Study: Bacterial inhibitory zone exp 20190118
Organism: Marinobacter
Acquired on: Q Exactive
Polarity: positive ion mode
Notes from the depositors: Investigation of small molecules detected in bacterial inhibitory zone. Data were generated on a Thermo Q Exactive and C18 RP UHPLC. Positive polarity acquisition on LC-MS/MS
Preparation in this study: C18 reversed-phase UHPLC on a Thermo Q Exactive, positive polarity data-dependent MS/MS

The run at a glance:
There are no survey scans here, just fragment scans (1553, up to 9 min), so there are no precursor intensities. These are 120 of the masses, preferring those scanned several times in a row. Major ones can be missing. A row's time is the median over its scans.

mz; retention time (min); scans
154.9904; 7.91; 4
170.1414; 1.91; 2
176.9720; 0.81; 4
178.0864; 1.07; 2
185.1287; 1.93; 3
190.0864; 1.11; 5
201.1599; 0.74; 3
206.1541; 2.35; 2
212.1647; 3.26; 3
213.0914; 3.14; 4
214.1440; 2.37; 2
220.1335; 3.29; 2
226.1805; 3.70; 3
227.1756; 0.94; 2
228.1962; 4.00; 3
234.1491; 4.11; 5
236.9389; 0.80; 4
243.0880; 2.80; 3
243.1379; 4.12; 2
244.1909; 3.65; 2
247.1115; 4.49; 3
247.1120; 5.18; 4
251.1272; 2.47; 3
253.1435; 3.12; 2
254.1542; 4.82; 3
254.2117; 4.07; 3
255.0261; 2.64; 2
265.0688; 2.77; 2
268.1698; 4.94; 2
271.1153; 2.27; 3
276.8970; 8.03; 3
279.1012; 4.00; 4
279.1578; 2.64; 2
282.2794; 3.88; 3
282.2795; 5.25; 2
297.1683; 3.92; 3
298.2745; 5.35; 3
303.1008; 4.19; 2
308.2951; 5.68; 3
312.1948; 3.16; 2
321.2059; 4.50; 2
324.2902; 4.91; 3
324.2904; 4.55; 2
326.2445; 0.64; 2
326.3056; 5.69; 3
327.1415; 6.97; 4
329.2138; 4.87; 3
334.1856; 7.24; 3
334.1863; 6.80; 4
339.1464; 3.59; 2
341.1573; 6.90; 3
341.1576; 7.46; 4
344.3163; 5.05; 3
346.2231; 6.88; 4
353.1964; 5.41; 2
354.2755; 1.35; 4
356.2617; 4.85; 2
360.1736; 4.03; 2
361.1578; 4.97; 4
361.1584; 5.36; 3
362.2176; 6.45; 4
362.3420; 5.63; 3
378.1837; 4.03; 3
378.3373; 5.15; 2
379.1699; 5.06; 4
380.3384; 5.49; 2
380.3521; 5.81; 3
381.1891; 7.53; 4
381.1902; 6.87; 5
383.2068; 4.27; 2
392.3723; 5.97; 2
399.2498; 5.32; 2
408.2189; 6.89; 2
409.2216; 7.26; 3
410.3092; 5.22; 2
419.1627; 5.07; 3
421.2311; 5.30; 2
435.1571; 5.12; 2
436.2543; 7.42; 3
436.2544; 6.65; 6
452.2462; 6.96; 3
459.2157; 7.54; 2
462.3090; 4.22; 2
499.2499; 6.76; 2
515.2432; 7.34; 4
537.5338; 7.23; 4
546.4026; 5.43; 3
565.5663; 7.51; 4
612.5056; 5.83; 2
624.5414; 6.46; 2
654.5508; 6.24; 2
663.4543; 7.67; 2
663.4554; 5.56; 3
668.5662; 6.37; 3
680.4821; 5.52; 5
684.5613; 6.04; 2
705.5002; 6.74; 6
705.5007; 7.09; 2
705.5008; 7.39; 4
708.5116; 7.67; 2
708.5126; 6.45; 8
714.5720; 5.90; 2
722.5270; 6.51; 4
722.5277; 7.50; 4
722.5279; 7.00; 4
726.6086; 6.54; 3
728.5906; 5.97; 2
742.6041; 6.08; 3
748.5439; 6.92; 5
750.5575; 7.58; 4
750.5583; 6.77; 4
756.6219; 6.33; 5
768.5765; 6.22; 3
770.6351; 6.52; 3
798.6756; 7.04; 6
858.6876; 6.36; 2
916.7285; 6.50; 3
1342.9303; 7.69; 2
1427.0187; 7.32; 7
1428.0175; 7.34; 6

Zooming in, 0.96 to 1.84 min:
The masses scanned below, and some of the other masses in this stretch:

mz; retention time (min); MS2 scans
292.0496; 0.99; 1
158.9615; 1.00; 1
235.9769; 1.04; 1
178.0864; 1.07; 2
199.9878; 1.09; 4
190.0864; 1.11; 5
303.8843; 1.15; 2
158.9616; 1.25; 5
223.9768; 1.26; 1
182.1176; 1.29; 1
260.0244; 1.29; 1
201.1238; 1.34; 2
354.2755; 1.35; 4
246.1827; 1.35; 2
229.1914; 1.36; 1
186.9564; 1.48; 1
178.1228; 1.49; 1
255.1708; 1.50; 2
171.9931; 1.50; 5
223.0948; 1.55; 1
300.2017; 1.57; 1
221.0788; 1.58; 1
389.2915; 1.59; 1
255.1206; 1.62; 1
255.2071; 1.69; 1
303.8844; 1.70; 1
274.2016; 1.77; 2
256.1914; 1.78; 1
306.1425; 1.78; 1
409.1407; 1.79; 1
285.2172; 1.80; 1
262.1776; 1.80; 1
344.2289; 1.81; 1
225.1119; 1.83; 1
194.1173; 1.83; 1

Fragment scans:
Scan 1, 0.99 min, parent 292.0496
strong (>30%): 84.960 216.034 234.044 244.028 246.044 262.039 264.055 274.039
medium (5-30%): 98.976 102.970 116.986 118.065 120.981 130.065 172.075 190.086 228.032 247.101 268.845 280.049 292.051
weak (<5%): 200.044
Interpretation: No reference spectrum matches. Ranked ion formulas (unconfirmed): C11H16ClNO4P+, score 0.26. Mass differences fit H2O to 274.039, CO to 264.055, CH2O to 262.039, CH2O2 to 246.044. Fragments with one fitting formula: 130.065 C9H8N+, 118.065 C8H8N+.

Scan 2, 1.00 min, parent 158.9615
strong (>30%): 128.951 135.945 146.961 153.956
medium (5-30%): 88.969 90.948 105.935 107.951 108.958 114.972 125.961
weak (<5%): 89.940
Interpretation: Reads as salt cluster ion.

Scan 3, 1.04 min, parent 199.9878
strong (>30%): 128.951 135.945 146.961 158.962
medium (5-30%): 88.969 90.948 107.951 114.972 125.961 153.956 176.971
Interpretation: Reads as inorganic or metal-containing ion.

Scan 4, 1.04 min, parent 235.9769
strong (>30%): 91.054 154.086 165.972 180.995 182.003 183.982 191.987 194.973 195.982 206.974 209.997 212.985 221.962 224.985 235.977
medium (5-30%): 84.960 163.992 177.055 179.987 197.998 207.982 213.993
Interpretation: Reads as inorganic or metal-containing ion.

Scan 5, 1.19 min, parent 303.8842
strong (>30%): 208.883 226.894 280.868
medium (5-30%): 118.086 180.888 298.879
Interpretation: Reads as inorganic or metal-containing ion.

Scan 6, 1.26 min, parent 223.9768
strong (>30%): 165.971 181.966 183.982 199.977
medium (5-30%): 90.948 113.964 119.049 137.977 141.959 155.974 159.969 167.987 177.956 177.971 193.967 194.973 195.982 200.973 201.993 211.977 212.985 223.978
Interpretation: Reads as inorganic or metal-containing ion.

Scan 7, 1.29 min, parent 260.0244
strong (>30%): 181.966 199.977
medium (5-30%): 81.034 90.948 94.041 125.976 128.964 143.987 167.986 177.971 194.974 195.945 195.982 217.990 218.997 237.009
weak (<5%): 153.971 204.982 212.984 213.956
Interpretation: Reads as inorganic or metal-containing ion.

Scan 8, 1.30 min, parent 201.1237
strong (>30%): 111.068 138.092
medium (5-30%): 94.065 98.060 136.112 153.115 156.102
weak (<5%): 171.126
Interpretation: Tentative composition C9H17N2O3+.
Assigned peaks:
- 94.065: C6H8N+
- 98.060: C5H8NO+
- 138.092: C8H12NO+ (CH5NO2 lost)
- 156.102: C8H14NO2+ (CH3NO lost)

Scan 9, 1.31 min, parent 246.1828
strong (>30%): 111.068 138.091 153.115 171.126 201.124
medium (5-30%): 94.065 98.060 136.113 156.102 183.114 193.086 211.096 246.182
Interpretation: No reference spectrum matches. No confident formula. Fragments with one fitting formula: 156.102 C8H14NO2+, 138.091 C8H12NO+, 136.113 C9H14N+, 98.060 C5H8NO+, 94.065 C6H8N+.

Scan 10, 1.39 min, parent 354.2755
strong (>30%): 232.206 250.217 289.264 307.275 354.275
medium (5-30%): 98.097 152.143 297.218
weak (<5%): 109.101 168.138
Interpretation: C19H36N3O3+; most likely C19H35N3O3 as [M+H]+. No structure assigned.

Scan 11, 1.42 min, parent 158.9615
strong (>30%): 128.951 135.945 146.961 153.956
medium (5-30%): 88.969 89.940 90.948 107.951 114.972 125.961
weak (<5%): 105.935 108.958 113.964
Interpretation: Reads as salt cluster ion.

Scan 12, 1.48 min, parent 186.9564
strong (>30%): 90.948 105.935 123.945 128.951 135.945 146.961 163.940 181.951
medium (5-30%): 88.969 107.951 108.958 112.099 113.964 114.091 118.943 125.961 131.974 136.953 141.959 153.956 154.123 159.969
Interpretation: Reads as inorganic or metal-containing ion.

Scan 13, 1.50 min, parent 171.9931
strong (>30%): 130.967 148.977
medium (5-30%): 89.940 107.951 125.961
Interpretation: Reads as inorganic or metal-containing ion.

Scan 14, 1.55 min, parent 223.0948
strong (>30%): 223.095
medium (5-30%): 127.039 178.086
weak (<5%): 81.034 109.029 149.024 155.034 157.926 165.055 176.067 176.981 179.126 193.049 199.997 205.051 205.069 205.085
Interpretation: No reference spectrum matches. No confident formula. Mass differences fit H2O to 205.085. Fragments with one fitting formula: 127.039 C6H7O3+, 81.034 C5H5O+.

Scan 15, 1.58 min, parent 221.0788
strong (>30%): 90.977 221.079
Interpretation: Tentative composition C10H14NaO4+. This ion alone may not settle the call.

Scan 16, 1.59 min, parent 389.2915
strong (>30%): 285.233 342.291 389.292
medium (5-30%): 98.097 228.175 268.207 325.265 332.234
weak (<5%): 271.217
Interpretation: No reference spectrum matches. Ranked ion formulas (unconfirmed): C22H37N4O2+, score 0.67. If right, neutral C22H36N4O2, [M+H]+. If C22H37N4O2+: assigned product ions: 332.234 C19H30N3O2+, 285.233 C19H29N2+, 271.217 C18H27N2+, 268.207 C19H26N+, 228.175 C16H22N+, 98.097 C6H12N+.

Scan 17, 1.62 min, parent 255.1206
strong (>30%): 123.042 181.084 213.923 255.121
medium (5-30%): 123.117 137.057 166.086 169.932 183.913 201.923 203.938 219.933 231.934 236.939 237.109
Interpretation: C11H20NaO5+; most likely C11H20O5 as [M+Na]+. No structure assigned.

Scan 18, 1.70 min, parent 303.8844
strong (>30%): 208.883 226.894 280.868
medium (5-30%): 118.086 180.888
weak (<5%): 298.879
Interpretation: Reads as inorganic or metal-containing ion.

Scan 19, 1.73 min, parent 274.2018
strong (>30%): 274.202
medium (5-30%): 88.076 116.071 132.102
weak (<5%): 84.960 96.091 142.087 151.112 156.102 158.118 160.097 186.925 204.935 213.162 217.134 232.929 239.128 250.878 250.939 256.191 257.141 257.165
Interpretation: Tentative composition C14H28NO4+.
Assigned peaks:
- 88.076: C4H10NO+
- 116.071: C5H10NO2+
- 132.102: C6H14NO2+
- 142.087: C7H12NO2+
- 156.102: C8H14NO2+
- 158.118: C8H16NO2+
- 160.097: C7H14NO3+
- 256.191: C14H26NO3+ (H2O lost)
- 274.202: C14H28NO4+ precursor

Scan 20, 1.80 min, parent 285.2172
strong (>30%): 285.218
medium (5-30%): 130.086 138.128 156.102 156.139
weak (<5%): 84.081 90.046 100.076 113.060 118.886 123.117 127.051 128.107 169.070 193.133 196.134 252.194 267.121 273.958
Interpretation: C15H29N2O3+; most likely C15H28N2O3 as [M+H]+. No structure assigned.
Assigned peaks:
- 84.081: C5H10N+
- 100.076: C5H10NO+
- 113.060: C6H9O2+
- 123.117: C9H15+
- 127.051: C5H7N2O2+
- 128.107: C7H14NO+
- 130.086: C6H12NO2+
- 138.128: C9H16N+
- 156.102: C8H14NO2+
- 156.139: C9H18NO+
- 196.134: C11H18NO2+ (C4H11NO lost)
- 285.218: C15H29N2O3+ precursor

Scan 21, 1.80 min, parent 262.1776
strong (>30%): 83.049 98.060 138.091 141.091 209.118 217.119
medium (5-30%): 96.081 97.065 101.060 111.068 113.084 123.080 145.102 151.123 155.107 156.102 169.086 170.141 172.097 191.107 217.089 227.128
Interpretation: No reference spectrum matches. No confident formula. Mass differences fit C2H7N to 217.119. Fragments with one fitting formula: 156.102 C8H14NO2+, 155.107 C9H15O2+, 141.091 C8H13O2+, 101.060 C5H9O2+, 98.060 C5H8NO+, 97.065 C6H9O+, 96.081 C6H10N+, 83.049 C5H7O+.

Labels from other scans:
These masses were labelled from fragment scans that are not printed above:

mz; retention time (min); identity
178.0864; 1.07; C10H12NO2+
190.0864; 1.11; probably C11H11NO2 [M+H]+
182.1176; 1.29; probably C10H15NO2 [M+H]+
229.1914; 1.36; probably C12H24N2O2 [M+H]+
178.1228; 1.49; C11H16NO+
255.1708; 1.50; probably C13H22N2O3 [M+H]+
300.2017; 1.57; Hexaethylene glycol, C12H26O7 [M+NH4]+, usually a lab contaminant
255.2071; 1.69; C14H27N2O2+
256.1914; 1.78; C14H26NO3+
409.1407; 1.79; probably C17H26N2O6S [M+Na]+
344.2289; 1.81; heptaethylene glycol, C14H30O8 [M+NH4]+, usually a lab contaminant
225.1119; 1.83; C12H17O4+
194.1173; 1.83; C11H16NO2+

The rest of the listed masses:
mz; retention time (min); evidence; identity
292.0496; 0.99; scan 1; unknown
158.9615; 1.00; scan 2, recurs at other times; probably a salt cluster ion (perhaps background, or a peak's tail)
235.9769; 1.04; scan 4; probably an inorganic or metal-containing ion
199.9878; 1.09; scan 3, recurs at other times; probably an inorganic or metal-containing ion (perhaps background, or a peak's tail)
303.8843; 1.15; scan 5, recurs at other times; probably an inorganic or metal-containing ion (perhaps background, or a peak's tail)
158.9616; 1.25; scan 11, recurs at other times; probably a salt cluster ion (perhaps background, or a peak's tail)
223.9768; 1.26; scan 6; probably an inorganic or metal-containing ion
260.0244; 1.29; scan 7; probably an inorganic or metal-containing ion
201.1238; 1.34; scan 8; tentatively C9H17N2O3+
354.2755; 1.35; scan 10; probably C19H35N3O3 [M+H]+
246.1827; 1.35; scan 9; unknown
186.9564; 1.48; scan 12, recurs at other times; probably an inorganic or metal-containing ion (perhaps background, or a peak's tail)
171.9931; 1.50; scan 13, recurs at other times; probably an inorganic or metal-containing ion (perhaps background, or a peak's tail)
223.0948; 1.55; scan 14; unknown
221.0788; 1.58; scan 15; tentatively C10H14NaO4+
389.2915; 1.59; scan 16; unknown
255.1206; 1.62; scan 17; probably C11H20O5 [M+Na]+
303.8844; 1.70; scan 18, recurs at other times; probably an inorganic or metal-containing ion (perhaps background, or a peak's tail)
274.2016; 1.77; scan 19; tentatively C14H28NO4+
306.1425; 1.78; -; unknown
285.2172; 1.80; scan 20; probably C15H28N2O3 [M+H]+
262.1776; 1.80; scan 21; unknown